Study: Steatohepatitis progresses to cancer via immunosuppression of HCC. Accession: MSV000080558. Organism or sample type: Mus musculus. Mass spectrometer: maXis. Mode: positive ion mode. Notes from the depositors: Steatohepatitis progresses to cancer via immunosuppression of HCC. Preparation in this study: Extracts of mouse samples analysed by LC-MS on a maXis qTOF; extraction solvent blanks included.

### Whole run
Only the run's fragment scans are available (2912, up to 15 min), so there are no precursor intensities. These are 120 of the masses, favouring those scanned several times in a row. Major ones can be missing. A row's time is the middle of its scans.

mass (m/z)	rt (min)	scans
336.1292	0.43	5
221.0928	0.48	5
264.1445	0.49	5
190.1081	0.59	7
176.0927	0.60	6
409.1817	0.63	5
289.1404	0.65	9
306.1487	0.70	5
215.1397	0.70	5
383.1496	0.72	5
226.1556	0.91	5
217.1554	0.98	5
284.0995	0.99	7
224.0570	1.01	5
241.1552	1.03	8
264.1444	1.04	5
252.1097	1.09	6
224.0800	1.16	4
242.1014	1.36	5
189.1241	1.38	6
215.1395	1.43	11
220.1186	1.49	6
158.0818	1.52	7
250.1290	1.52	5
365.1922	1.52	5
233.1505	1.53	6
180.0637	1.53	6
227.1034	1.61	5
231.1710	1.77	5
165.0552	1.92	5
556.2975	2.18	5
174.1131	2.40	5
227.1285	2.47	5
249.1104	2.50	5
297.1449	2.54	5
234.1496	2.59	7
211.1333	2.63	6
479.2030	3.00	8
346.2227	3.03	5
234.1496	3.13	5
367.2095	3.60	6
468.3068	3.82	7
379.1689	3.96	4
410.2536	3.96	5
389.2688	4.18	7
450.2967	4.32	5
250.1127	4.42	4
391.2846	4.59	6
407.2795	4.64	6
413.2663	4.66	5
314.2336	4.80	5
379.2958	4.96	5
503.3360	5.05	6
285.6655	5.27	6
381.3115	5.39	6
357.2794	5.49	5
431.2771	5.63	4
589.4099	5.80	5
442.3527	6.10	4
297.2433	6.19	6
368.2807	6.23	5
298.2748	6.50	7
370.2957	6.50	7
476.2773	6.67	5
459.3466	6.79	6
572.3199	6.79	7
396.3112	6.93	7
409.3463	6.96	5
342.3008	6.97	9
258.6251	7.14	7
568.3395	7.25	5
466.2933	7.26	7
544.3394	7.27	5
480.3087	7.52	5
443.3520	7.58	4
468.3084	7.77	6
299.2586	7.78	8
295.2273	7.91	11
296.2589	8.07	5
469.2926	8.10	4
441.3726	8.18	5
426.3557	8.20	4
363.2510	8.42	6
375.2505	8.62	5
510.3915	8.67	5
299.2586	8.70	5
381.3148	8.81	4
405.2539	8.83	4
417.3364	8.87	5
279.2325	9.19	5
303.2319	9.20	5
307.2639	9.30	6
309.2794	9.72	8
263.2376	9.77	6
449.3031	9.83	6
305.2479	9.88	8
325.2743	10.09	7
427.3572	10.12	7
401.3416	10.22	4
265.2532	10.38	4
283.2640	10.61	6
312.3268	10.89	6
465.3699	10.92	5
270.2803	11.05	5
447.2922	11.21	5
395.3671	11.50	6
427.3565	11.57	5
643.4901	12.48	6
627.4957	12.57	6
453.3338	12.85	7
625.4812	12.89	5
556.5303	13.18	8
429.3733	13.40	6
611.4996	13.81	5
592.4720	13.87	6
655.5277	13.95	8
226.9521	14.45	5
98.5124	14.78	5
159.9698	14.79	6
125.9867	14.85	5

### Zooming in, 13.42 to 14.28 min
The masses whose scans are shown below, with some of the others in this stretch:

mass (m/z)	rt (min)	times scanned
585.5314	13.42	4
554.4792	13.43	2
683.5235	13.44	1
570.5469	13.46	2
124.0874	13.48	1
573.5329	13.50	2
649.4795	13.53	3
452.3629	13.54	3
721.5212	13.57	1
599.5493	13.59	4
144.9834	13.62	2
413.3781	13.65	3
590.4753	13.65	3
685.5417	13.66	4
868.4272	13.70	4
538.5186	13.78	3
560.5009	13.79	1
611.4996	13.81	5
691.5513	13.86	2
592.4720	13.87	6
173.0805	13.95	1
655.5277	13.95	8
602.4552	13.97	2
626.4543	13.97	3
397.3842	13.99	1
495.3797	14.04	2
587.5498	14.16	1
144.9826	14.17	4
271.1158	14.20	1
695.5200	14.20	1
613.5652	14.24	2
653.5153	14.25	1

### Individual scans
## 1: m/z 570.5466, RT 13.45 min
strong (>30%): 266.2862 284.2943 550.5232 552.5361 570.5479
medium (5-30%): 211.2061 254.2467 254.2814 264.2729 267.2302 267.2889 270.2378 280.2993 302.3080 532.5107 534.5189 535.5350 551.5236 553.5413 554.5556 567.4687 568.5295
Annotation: C35H72NO4+; most likely C35H71NO4 as [M+H]+. No structure assigned. (p = 0.94). Class: Sphingolipids.
Peak assignments: 211.2061 C14H27O+; 254.2467 C16H32NO+; 266.2862 C18H36N+; 267.2302 C17H31O2+; 280.2993 C19H38N+; 284.2943 C18H38NO+; 302.3080 C18H40NO2+; 552.5361 C35H70NO3+ (H2O lost); 570.5479 precursor

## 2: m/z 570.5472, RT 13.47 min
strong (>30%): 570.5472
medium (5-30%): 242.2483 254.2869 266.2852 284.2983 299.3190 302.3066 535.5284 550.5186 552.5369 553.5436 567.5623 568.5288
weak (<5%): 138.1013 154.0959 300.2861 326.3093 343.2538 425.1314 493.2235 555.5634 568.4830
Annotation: Best ion formula, uncertain: C35H72NO4+.

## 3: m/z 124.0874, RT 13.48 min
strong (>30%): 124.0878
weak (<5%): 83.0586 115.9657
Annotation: Best ion formula, uncertain: C6H10N3+. This scan alone may not settle the call.

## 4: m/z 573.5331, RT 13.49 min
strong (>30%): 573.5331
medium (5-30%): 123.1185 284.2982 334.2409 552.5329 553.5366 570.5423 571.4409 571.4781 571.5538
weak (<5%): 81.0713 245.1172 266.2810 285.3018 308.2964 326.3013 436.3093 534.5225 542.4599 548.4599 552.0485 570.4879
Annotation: The ion is C35H70N2NaO2+. Another ion of the same compound would help confirm this.

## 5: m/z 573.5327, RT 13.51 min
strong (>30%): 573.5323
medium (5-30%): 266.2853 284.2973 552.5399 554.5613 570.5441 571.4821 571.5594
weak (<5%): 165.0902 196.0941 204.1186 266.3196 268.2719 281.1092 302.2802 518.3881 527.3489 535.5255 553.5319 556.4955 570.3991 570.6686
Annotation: The ion is C35H70N2NaO2+. Another ion of the same compound would help confirm this.

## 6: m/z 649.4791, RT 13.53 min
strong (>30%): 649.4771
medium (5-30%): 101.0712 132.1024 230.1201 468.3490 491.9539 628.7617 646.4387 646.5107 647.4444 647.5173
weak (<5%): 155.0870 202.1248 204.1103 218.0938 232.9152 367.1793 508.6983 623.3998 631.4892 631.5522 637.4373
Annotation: Fragments with one fitting formula: 101.0712 C4H9N2O+. No formula scored well. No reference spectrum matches.

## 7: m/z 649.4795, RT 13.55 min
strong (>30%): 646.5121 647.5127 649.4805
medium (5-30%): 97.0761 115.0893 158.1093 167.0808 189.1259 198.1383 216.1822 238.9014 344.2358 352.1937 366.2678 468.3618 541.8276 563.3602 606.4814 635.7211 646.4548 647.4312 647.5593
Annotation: Fragments with one fitting formula: 97.0761 C5H9N2+. No formula scored well. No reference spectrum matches.

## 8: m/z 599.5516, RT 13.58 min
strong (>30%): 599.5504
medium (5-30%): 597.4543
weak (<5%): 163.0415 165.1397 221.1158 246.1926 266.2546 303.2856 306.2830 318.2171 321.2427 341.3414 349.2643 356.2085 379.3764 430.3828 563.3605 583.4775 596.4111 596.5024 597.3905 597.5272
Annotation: Best ion formula, uncertain: C37H72N2NaO2+. Another ion of the same compound would help confirm this.

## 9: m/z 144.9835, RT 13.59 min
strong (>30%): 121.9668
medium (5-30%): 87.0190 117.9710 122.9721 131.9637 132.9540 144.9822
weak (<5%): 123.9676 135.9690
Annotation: Best ion formula, uncertain: C5H2N2NaS+. This scan alone may not settle the call. Some main peaks are unassigned, so the spectrum may be mixed.

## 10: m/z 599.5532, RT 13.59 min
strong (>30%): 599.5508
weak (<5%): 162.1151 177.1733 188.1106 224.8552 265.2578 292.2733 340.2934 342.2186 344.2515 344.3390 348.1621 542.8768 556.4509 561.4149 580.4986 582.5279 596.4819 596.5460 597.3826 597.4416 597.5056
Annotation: Best ion formula, uncertain: C37H72N2NaO2+. Another ion of the same compound would help confirm this.

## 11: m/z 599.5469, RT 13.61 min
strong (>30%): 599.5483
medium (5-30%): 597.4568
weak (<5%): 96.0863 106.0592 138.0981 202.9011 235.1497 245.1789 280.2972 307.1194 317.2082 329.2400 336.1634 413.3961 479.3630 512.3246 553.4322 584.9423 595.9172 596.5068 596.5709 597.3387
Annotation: Best ion formula, uncertain: C37H72N2NaO2+. Another ion of the same compound would help confirm this.

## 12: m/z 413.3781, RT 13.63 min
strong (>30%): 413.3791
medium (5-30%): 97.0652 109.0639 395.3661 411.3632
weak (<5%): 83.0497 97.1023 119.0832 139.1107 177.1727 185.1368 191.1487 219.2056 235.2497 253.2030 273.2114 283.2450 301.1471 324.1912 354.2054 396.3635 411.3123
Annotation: The ion is C29H49O+.

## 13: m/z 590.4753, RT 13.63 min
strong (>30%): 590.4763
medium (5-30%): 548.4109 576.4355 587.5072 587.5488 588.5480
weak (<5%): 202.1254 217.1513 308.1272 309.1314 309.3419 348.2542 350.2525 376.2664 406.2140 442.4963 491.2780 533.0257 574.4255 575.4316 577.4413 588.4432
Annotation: Best ion formula, uncertain: C36H64NO5+. This scan alone may not settle the call.

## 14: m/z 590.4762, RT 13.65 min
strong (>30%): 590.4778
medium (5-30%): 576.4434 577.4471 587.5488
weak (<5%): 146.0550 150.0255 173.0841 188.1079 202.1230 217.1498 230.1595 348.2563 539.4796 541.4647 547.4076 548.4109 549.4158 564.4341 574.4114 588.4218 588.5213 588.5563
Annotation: Best ion formula, uncertain: C36H64NO5+. This scan alone may not settle the call.

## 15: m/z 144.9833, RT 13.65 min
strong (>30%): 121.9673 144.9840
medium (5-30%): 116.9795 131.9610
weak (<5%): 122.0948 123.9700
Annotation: Best ion formula, uncertain: C5H2N2NaS+. This scan alone may not settle the call. Some main peaks are unassigned, so the spectrum may be mixed.

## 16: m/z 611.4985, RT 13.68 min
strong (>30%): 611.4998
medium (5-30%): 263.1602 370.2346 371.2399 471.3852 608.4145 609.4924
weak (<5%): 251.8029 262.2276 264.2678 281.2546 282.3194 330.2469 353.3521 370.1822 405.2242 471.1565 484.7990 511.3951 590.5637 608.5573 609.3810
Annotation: No formula scored well. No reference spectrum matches.

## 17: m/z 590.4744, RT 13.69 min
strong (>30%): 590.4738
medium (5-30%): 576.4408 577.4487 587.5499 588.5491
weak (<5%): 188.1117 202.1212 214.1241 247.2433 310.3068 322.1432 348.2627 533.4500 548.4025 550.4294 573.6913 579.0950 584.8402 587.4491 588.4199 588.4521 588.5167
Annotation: Best ion formula, uncertain: C36H64NO5+. This scan alone may not settle the call.

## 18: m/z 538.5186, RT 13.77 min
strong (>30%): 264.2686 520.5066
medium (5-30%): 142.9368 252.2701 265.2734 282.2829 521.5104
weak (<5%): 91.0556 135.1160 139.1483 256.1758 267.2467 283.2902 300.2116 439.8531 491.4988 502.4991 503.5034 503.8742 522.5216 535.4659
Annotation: Tentatively the lipid Cer 34:1;O2 (C34H67NO3, [M+H]+). (p = 0.59).
Peak assignments: 135.1160 C10H15+; 252.2701 C17H34N+; 264.2686 C18H34N+; 502.4991 C34H64NO+ (2 H2O lost); 520.5066 C34H66NO2+ (H2O lost)

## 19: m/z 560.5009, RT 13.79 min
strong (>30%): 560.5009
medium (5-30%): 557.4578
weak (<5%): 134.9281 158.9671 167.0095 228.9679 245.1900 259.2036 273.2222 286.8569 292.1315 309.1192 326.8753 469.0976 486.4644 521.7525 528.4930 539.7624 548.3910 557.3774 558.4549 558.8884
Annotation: Comes out with scan 18, and together they fit one molecule, C34H67NO3, as [M+H]+ there and [M+Na]+ here. Without that clue: Best ion formula, uncertain: C36H66NO3+. This scan alone may not settle the call.

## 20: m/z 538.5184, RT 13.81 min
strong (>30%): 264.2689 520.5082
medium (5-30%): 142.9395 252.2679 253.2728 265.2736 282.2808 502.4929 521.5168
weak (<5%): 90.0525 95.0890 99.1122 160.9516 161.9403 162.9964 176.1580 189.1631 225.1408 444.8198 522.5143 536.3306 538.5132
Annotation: ceramide; Cer 18:1;O2/16:0; C34H67NO3; [M+H]+.
Peak assignments: 189.1631 C14H21+; 252.2679 C17H34N+; 264.2689 C18H34N+; 282.2808 C18H36NO+; 520.5082 C34H66NO2+ (H2O lost)

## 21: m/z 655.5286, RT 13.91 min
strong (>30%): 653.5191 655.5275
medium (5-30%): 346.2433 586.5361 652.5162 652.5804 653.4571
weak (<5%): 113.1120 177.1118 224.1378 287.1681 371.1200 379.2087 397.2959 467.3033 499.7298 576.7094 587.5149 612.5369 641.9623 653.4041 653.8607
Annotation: Best ion formula, uncertain: C42H71O5+. This scan alone may not settle the call.

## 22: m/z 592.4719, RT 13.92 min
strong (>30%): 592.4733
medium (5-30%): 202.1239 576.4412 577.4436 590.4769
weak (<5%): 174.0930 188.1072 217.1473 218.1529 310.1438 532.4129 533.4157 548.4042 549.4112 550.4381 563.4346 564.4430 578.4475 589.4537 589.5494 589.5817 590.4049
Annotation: Formula candidates: C32H67NO6P+ 0.19. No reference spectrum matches.

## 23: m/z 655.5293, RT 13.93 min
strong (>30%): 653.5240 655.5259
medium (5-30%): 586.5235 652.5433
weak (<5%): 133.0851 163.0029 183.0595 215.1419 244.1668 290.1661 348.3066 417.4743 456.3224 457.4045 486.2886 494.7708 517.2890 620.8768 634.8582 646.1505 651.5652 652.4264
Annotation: Best ion formula, uncertain: C42H71O5+. This scan alone may not settle the call.

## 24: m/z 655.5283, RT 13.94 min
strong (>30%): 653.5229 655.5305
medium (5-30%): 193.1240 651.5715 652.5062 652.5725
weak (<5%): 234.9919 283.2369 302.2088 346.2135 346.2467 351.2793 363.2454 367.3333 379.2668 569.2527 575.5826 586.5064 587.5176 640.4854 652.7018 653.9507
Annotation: Best ion formula, uncertain: C42H71O5+. This scan alone may not settle the call.

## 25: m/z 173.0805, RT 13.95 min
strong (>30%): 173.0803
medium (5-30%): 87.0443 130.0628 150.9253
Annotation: Best ion formula, uncertain: C8H13O4+. (p = 0.51).
Peak assignments: 87.0443 C4H7O2+ (C4H6O2 lost); 173.0803 precursor

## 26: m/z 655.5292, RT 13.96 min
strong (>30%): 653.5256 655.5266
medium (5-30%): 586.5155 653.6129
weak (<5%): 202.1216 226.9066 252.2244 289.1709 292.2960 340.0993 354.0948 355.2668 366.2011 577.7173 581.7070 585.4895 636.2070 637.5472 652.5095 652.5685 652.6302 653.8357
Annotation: Best ion formula, uncertain: C42H71O5+. This scan alone may not settle the call.

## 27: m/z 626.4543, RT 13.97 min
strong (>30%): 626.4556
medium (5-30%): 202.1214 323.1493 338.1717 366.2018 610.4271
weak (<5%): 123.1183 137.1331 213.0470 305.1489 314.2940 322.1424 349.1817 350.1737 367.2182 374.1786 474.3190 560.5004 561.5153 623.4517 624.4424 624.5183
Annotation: Fragments with one fitting formula: 137.1331 C10H17+. No formula scored well. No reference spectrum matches.

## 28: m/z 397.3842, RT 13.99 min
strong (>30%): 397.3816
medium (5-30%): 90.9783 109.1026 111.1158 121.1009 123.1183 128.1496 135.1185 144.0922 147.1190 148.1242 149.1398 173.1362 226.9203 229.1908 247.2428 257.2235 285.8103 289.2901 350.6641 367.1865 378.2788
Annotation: The ion is C29H49+. This scan alone may not settle the call.

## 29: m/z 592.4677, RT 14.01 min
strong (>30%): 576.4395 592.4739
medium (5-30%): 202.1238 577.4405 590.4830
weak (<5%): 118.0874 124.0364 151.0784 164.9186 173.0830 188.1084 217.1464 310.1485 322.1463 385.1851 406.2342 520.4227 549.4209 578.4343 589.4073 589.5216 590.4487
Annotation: Fragments with one fitting formula: 118.0874 C5H12NO2+. No formula scored well. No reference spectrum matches.

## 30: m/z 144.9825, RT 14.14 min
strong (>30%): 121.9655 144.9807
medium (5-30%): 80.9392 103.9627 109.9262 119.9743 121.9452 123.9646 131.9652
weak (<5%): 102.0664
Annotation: Likely inorganic or metal-containing ion. (p = 0.80)

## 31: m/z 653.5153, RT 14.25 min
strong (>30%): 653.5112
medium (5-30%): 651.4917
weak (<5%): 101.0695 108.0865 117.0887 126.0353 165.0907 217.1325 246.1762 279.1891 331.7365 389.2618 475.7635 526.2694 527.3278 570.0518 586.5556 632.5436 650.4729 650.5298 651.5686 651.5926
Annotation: Best ion formula, uncertain: C40H70NaO5+. Another ion of the same compound would help confirm this.

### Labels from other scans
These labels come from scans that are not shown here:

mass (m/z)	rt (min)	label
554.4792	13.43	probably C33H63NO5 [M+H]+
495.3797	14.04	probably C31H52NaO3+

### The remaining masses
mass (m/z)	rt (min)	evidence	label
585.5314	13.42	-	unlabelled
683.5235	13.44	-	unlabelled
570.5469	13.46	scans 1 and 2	probably C35H71NO4 [M+H]+
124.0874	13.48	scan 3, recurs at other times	tentatively C6H10N3+ (perhaps background, or a peak's tail)
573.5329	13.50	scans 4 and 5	probably C35H70N2NaO2+
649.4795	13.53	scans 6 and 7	unlabelled
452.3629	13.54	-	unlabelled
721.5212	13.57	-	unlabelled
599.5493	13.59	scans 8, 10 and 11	tentatively C37H72N2NaO2+
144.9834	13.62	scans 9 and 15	tentatively C5H2N2NaS+ (the spectrum may be mixed)
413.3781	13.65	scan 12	probably C29H49O+
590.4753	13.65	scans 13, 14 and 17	tentatively C36H64NO5+
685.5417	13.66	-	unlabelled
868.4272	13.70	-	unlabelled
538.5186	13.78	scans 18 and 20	Cer 18:1;O2/16:0, C34H67NO3 [M+H]+
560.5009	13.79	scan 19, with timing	tentatively C36H66NO3+, though it may just be [M+Na]+ of the molecule that gives 538.5186 (Cer 18:1;O2/16:0)
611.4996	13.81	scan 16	unlabelled
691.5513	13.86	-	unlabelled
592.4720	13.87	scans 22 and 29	unlabelled
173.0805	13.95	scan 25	tentatively C8H13O4+
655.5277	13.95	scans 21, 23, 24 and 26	tentatively C42H71O5+
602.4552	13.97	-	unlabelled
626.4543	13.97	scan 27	unlabelled
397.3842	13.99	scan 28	probably C29H49+
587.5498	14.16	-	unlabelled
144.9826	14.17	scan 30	probably an inorganic or metal-containing ion
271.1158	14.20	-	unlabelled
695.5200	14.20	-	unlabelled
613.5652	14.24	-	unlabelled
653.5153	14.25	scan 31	tentatively C40H70NaO5+